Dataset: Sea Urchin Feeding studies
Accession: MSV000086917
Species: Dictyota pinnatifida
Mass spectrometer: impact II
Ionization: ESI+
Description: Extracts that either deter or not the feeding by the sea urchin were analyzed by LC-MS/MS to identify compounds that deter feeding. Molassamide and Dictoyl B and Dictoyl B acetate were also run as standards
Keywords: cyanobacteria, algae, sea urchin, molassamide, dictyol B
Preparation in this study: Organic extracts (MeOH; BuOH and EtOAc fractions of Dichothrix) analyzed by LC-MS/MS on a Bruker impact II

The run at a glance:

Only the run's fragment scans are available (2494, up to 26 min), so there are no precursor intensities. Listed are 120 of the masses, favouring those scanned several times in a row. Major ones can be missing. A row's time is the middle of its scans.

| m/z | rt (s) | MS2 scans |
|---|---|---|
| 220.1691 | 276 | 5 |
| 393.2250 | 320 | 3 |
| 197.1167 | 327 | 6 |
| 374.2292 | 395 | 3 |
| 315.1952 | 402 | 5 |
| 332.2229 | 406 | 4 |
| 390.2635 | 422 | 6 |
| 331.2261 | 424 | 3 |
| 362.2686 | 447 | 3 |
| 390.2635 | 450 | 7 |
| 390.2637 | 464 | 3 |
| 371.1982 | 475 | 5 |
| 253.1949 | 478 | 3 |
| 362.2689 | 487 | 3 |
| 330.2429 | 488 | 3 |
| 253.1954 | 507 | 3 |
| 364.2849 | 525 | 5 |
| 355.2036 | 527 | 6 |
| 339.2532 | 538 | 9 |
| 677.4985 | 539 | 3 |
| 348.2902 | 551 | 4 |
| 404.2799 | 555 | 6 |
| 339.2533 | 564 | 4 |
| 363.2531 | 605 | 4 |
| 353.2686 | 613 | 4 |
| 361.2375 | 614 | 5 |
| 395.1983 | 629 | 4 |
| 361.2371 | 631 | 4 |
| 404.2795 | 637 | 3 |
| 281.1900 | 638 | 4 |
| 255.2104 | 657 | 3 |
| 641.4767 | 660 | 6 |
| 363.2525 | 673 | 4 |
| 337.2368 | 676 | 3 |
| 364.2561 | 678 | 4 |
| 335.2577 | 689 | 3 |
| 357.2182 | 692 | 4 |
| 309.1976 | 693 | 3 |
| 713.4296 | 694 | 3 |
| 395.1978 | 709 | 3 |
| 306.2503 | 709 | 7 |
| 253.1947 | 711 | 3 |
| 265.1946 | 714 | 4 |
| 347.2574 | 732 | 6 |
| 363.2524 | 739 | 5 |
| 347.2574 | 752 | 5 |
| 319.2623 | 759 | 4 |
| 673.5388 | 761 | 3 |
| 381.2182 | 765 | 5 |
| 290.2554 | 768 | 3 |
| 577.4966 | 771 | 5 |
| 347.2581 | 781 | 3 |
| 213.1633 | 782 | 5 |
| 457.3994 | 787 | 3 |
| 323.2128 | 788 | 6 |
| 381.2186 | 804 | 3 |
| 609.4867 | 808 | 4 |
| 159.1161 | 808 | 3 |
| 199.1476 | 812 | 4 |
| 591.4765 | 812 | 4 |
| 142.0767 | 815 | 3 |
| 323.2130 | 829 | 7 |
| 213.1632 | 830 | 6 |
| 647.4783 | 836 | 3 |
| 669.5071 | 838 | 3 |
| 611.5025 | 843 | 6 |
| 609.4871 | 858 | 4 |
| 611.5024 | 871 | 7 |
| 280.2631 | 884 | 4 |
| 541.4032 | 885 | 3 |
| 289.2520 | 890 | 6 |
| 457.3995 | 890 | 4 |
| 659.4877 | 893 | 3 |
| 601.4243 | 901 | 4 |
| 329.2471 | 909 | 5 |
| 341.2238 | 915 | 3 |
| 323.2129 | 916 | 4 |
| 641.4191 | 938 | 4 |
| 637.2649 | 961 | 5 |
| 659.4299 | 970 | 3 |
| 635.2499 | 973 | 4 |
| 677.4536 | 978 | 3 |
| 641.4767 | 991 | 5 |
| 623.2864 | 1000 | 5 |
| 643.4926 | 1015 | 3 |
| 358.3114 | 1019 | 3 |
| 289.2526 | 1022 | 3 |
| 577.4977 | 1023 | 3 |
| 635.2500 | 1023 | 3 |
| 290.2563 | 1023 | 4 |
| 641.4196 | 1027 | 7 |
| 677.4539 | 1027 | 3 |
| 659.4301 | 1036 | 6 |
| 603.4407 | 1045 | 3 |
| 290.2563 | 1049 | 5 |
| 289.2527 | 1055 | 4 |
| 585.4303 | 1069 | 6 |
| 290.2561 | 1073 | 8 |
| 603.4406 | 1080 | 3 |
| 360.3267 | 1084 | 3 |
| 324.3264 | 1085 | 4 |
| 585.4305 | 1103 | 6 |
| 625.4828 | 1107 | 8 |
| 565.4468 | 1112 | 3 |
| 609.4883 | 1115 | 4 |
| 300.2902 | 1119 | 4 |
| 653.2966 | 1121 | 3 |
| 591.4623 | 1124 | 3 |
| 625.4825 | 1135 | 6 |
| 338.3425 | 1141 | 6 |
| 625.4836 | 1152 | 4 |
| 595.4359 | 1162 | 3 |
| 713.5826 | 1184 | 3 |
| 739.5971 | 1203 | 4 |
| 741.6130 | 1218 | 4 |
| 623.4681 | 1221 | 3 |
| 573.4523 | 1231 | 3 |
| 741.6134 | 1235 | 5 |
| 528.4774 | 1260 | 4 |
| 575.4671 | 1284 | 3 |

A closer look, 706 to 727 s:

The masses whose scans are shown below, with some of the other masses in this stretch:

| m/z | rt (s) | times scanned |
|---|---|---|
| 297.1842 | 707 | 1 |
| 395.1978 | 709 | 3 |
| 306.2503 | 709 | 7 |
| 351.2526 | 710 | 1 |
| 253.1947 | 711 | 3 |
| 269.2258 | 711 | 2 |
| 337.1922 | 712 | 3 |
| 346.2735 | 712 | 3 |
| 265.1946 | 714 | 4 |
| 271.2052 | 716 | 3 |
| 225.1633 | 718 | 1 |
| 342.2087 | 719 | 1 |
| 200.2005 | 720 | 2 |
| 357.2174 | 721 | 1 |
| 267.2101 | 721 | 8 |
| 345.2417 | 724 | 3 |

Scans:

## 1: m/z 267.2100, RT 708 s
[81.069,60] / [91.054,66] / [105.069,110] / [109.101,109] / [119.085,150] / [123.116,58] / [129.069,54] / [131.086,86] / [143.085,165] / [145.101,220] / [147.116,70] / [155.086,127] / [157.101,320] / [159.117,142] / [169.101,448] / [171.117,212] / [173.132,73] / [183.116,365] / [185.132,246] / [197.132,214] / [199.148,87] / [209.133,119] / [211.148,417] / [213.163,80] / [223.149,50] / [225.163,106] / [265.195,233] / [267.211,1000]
Composition C20H27+; not identified further.
Fragment ions: m/z 267.211 C20H27+ (precursor); m/z 225.163 C17H21+ (C3H6 lost); m/z 213.163 C16H21+ (C4H6 lost); m/z 209.133 C16H17+ (C4H10 lost); m/z 155.086 C12H11+; m/z 129.069 C10H9+; m/z 123.116 C9H15+; m/z 119.085 C9H11+; m/z 109.101 C8H13+; m/z 105.069 C8H9+; m/z 91.054 C7H7+; m/z 81.069 C6H9+

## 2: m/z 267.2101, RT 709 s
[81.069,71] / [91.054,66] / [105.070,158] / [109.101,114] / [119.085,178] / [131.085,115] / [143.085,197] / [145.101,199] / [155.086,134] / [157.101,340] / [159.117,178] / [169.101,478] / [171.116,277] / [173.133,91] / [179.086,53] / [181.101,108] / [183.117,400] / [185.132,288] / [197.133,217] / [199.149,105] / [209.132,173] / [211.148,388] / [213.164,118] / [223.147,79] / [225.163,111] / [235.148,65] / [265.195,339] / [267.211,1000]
Composition C20H27+; not identified further.
Fragment ions: m/z 267.211 C20H27+ (precursor); m/z 225.163 C17H21+ (C3H6 lost); m/z 223.147 C17H19+ (C3H8 lost); m/z 213.164 C16H21+ (C4H6 lost); m/z 209.132 C16H17+ (C4H10 lost); m/z 181.101 C14H13+ (C6H14 lost); m/z 155.086 C12H11+; m/z 119.085 C9H11+; m/z 109.101 C8H13+; m/z 105.070 C8H9+; m/z 91.054 C7H7+; m/z 81.069 C6H9+

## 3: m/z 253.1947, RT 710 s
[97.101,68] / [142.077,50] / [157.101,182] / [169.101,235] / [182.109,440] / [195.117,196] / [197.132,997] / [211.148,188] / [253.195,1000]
Composition C19H25+; not identified further.
Fragment ions: m/z 253.195 C19H25+ (precursor); m/z 195.117 C15H15+ (C4H10 lost); m/z 182.109 C14H14+•; m/z 97.101 C7H13+

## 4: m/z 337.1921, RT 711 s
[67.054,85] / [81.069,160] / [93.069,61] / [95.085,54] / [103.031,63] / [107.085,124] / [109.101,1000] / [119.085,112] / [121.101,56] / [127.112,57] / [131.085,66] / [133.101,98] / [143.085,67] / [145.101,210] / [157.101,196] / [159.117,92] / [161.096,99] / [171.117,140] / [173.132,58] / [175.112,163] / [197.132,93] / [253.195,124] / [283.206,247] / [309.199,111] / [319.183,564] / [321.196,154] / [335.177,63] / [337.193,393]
Candidate ion formulas, none certain: C20H30ClO2+, score 0.46. Low-mass fragments fit 119.085 C9H11+, 109.101 C8H13+, 107.085 C8H11+, 95.085 C7H11+, 93.069 C7H9+, 81.069 C6H9+, 67.054 C5H7+.

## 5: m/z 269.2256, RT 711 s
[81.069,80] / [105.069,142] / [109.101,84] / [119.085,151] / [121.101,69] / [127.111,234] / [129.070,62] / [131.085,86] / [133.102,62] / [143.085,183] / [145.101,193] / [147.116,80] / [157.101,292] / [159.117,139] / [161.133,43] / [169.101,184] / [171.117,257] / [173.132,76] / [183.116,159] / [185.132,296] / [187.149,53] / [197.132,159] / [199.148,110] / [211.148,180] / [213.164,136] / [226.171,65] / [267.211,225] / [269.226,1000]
Composition C20H29+; not identified further.
Fragment ions: m/z 269.226 C20H29+ (precursor); m/z 226.171 C17H22+•; m/z 213.164 C16H21+ (C4H8 lost); m/z 129.070 C10H9+; m/z 119.085 C9H11+; m/z 109.101 C8H13+; m/z 105.069 C8H9+; m/z 81.069 C6H9+
Possible structures for C20H32O2 [M+H-2H2O]+ (probability): cyathadiol, CC(C)C1=C2C3CCC(CO)=CC(O)C3(C)CCC2(C)CC1, p=8%; CC1=CCC2=C(C)CCC(C(C)CCC(=O)C(C)C)C(O)C12, p=4%; something else, p=88%

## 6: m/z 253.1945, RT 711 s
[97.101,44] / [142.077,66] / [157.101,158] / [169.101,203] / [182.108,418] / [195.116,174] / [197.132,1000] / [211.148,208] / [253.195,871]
Composition C19H25+; not identified further.
Fragment ions: m/z 253.195 C19H25+ (precursor); m/z 195.116 C15H15+ (C4H10 lost); m/z 182.108 C14H14+•; m/z 97.101 C7H13+

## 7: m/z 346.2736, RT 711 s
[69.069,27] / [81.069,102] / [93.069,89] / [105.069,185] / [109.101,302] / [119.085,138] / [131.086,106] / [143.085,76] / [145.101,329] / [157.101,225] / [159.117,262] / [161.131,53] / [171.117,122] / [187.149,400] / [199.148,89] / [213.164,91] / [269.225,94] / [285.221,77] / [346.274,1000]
Composition C22H36NO2+; not identified further.
Fragment ions: m/z 346.274 C22H36NO2+ (precursor); m/z 285.221 C20H29O+ (C2H7NO lost); m/z 269.225 C20H29+ (C2H7NO2 lost); m/z 213.164 C16H21+; m/z 161.131 C12H17+; m/z 119.085 C9H11+; m/z 109.101 C8H13+; m/z 105.069 C8H9+; m/z 93.069 C7H9+; m/z 81.069 C6H9+; m/z 69.069 C5H9+

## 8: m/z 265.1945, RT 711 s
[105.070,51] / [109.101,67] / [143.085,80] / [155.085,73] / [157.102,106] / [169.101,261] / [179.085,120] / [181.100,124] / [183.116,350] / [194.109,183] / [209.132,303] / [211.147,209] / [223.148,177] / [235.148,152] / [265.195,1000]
Composition C20H25+; not identified further.
Fragment ions: m/z 265.195 C20H25+ (precursor); m/z 235.148 C18H19+ (C2H6 lost); m/z 223.148 C17H19+ (C3H6 lost); m/z 209.132 C16H17+ (C4H8 lost); m/z 194.109 C15H14+•; m/z 179.085 C14H11+ (C6H14 lost); m/z 155.085 C12H11+; m/z 109.101 C8H13+; m/z 105.070 C8H9+

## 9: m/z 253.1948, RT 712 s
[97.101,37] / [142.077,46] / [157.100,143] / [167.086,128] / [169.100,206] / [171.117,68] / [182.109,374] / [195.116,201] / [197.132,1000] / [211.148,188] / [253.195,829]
Composition C19H25+; not identified further.
Fragment ions: m/z 253.195 C19H25+ (precursor); m/z 195.116 C15H15+ (C4H10 lost); m/z 182.109 C14H14+•; m/z 167.086 C13H11+ (C6H14 lost)

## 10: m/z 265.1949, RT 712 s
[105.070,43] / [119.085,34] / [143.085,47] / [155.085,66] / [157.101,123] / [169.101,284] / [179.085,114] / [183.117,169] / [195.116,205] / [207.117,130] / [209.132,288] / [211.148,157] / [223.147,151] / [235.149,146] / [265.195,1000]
Composition C20H25+; not identified further.
Fragment ions: m/z 265.195 C20H25+ (precursor); m/z 223.147 C17H19+ (C3H6 lost); m/z 209.132 C16H17+ (C4H8 lost); m/z 195.116 C15H15+ (C5H10 lost); m/z 179.085 C14H11+ (C6H14 lost); m/z 155.085 C12H11+; m/z 119.085 C9H11+; m/z 105.070 C8H9+

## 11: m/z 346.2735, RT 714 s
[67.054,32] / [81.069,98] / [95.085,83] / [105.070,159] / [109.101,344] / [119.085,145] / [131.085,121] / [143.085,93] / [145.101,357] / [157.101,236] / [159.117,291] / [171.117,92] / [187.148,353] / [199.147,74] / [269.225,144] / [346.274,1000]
Composition C22H36NO2+; not identified further.
Fragment ions: m/z 346.274 C22H36NO2+ (precursor); m/z 269.225 C20H29+ (C2H7NO2 lost); m/z 119.085 C9H11+; m/z 109.101 C8H13+; m/z 105.070 C8H9+; m/z 95.085 C7H11+; m/z 81.069 C6H9+; m/z 67.054 C5H7+

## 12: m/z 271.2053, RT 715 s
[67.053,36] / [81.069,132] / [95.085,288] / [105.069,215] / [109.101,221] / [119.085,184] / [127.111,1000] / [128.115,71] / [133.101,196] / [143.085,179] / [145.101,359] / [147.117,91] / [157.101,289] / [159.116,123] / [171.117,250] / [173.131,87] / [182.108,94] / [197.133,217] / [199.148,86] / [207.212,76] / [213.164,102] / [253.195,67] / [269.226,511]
Composition C19H27O+; not identified further.
Fragment ions: m/z 253.195 C19H25+ (H2O lost); m/z 213.164 C16H21+ (C3H6O lost); m/z 119.085 C9H11+; m/z 109.101 C8H13+; m/z 105.069 C8H9+; m/z 95.085 C7H11+; m/z 81.069 C6H9+
Possible structures for C19H26O [M+H]+ (probability): CC(=O)C1(C)CCCC2(C)c3cc(C)ccc3CCC12, p=9%; Cc1ccc2c(c1)CCC1C2CCC2(C)C(O)CCC12, p=7%; C=C1CCCC2(C)c3ccc(C(C)(C)O)cc3CCC12 (in silico), p=6%; CC12CCC(O)CC1=CCC1C2CCC23CC2=CCC13, p=6%; Cc1ccc2c(c1)C1CCC3(C)C(O)CCC3C1CC2, p=3%; something else, p=69%

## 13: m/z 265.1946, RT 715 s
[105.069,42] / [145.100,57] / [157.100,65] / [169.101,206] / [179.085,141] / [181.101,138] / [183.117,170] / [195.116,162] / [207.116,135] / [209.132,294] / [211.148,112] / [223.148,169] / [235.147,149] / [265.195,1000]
Composition C20H25+; not identified further.
Fragment ions: m/z 265.195 C20H25+ (precursor); m/z 235.147 C18H19+ (C2H6 lost); m/z 223.148 C17H19+ (C3H6 lost); m/z 209.132 C16H17+ (C4H8 lost); m/z 207.116 C16H15+ (C4H10 lost); m/z 195.116 C15H15+ (C5H10 lost); m/z 181.101 C14H13+ (C6H12 lost); m/z 179.085 C14H11+ (C6H14 lost); m/z 105.069 C8H9+

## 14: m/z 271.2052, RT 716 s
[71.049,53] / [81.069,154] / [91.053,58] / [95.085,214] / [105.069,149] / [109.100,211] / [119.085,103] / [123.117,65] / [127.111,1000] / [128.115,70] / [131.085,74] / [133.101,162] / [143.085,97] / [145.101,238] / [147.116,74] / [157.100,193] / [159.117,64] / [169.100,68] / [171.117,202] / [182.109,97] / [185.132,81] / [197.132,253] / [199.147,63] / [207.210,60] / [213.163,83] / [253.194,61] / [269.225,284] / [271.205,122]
Composition C19H27O+; not identified further.
Fragment ions: m/z 271.205 C19H27O+ (precursor); m/z 253.194 C19H25+ (H2O lost); m/z 213.163 C16H21+ (C3H6O lost); m/z 123.117 C9H15+; m/z 119.085 C9H11+; m/z 109.100 C8H13+; m/z 105.069 C8H9+; m/z 95.085 C7H11+; m/z 91.053 C7H7+; m/z 81.069 C6H9+; m/z 71.049 C4H7O+

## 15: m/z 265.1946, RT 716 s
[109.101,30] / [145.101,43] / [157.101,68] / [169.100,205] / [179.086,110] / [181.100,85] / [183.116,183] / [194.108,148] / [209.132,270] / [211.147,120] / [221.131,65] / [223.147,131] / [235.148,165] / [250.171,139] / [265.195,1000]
Composition C20H25+; not identified further.
Fragment ions: m/z 265.195 C20H25+ (precursor); m/z 250.171 C19H22+•; m/z 235.148 C18H19+ (C2H6 lost); m/z 223.147 C17H19+ (C3H6 lost); m/z 221.131 C17H17+ (C3H8 lost); m/z 209.132 C16H17+ (C4H8 lost); m/z 194.108 C15H14+•; m/z 181.100 C14H13+ (C6H12 lost); m/z 109.101 C8H13+

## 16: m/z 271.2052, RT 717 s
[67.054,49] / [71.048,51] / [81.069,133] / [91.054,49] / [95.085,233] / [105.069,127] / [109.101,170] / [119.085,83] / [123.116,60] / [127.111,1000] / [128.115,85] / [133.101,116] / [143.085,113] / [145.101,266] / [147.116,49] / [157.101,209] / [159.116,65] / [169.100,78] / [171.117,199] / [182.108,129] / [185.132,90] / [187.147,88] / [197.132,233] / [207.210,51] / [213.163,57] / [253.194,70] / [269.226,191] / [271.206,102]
Composition C19H27O+; not identified further.
Fragment ions: m/z 271.206 C19H27O+ (precursor); m/z 253.194 C19H25+ (H2O lost); m/z 213.163 C16H21+ (C3H6O lost); m/z 182.108 C14H14+•; m/z 123.116 C9H15+; m/z 119.085 C9H11+; m/z 109.101 C8H13+; m/z 105.069 C8H9+; m/z 95.085 C7H11+; m/z 91.054 C7H7+; m/z 81.069 C6H9+; m/z 71.048 C4H7O+; m/z 67.054 C5H7+

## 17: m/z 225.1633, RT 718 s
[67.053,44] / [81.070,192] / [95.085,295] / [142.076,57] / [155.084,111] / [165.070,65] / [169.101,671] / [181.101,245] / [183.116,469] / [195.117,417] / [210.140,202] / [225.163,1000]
Composition C17H21+; not identified further.
Fragment ions: m/z 225.163 C17H21+ (precursor); m/z 210.140 C16H18+•; m/z 195.117 C15H15+ (C2H6 lost); m/z 181.101 C14H13+ (C3H8 lost); m/z 95.085 C7H11+; m/z 81.070 C6H9+

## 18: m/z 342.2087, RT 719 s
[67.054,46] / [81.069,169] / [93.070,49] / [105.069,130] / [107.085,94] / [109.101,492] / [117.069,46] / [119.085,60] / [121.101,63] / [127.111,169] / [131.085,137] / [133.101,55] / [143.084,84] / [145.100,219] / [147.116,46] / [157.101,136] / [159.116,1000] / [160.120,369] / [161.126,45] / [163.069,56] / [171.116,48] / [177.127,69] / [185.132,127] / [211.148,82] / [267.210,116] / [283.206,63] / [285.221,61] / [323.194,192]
Tentative composition C18H32NO3S+.
Fragment ions: m/z 177.127 C12H17O+; m/z 119.085 C9H11+; m/z 117.069 C9H9+; m/z 109.101 C8H13+; m/z 107.085 C8H11+; m/z 105.069 C8H9+; m/z 93.070 C7H9+; m/z 81.069 C6H9+; m/z 67.054 C5H7+

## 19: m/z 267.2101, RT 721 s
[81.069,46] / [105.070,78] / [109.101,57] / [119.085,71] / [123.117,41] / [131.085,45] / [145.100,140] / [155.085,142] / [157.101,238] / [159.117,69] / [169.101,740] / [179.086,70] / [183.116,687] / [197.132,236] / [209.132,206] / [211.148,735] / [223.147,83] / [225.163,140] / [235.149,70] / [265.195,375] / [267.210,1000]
Composition C20H27+; not identified further.
Fragment ions: m/z 267.210 C20H27+ (precursor); m/z 225.163 C17H21+ (C3H6 lost); m/z 223.147 C17H19+ (C3H8 lost); m/z 209.132 C16H17+ (C4H10 lost); m/z 155.085 C12H11+; m/z 123.117 C9H15+; m/z 119.085 C9H11+; m/z 109.101 C8H13+; m/z 105.070 C8H9+; m/z 81.069 C6H9+

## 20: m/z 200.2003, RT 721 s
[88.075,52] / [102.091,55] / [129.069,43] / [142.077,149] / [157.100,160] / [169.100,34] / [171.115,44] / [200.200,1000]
Likely formula C12H25NO ([M+H]+, ion C12H26NO+).

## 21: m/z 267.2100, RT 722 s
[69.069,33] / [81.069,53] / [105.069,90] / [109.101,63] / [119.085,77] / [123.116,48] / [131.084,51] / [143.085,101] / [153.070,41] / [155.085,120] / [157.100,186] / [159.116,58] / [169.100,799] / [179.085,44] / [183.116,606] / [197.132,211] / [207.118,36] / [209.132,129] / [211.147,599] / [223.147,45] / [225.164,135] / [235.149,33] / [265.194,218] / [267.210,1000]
Composition C20H27+; not identified further.
Fragment ions: m/z 267.210 C20H27+ (precursor); m/z 225.164 C17H21+ (C3H6 lost); m/z 223.147 C17H19+ (C3H8 lost); m/z 209.132 C16H17+ (C4H10 lost); m/z 155.085 C12H11+; m/z 153.070 C12H9+; m/z 123.116 C9H15+; m/z 119.085 C9H11+; m/z 109.101 C8H13+; m/z 105.069 C8H9+; m/z 81.069 C6H9+; m/z 69.069 C5H9+

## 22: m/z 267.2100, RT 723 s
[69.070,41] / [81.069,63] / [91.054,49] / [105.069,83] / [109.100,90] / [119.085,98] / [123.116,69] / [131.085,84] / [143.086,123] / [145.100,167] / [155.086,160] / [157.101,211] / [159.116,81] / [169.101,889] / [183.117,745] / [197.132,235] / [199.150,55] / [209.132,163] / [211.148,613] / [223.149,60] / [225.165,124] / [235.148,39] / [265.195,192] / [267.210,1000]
Composition C20H27+; not identified further.
Fragment ions: m/z 267.210 C20H27+ (precursor); m/z 209.132 C16H17+ (C4H10 lost); m/z 155.086 C12H11+; m/z 123.116 C9H15+; m/z 119.085 C9H11+; m/z 109.100 C8H13+; m/z 105.069 C8H9+; m/z 91.054 C7H7+; m/z 81.069 C6H9+; m/z 69.070 C5H9+

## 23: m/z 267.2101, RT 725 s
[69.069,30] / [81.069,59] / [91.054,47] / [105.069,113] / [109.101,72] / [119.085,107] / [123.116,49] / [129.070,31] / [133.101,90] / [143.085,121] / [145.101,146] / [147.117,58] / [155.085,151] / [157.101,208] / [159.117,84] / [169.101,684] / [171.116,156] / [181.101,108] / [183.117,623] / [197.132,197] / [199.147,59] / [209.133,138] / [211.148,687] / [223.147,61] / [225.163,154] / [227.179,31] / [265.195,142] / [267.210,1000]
Composition C20H27+; not identified further.
Fragment ions: m/z 267.210 C20H27+ (precursor); m/z 227.179 C17H23+ (C3H4 lost); m/z 225.163 C17H21+ (C3H6 lost); m/z 223.147 C17H19+ (C3H8 lost); m/z 209.133 C16H17+ (C4H10 lost); m/z 181.101 C14H13+ (C6H14 lost); m/z 155.085 C12H11+; m/z 129.070 C10H9+; m/z 123.116 C9H15+; m/z 119.085 C9H11+; m/z 109.101 C8H13+; m/z 105.069 C8H9+; m/z 91.054 C7H7+; m/z 81.069 C6H9+; m/z 69.069 C5H9+

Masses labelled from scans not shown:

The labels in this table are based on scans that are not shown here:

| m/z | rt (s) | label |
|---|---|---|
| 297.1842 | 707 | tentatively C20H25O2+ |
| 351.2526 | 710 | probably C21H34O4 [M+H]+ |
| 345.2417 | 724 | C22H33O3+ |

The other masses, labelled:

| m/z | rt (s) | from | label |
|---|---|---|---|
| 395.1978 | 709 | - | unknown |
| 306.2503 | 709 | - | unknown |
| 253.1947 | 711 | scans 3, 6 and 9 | C19H25+ |
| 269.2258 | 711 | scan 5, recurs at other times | C20H29+ (perhaps background, or a peak's tail) |
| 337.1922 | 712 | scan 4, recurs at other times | unknown (perhaps background, or a peak's tail) |
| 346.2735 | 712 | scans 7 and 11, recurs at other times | C22H36NO2+ (perhaps background, or a peak's tail) |
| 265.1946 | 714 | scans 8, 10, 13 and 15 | C20H25+ |
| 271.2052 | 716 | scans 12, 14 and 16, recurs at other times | C19H27O+ (perhaps background, or a peak's tail) |
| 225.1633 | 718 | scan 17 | C17H21+ |
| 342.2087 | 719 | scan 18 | tentatively C18H32NO3S+ |
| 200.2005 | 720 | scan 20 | probably C12H25NO [M+H]+ |
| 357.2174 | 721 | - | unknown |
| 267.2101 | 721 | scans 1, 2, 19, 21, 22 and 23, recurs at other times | C20H27+ (perhaps background, or a peak's tail) |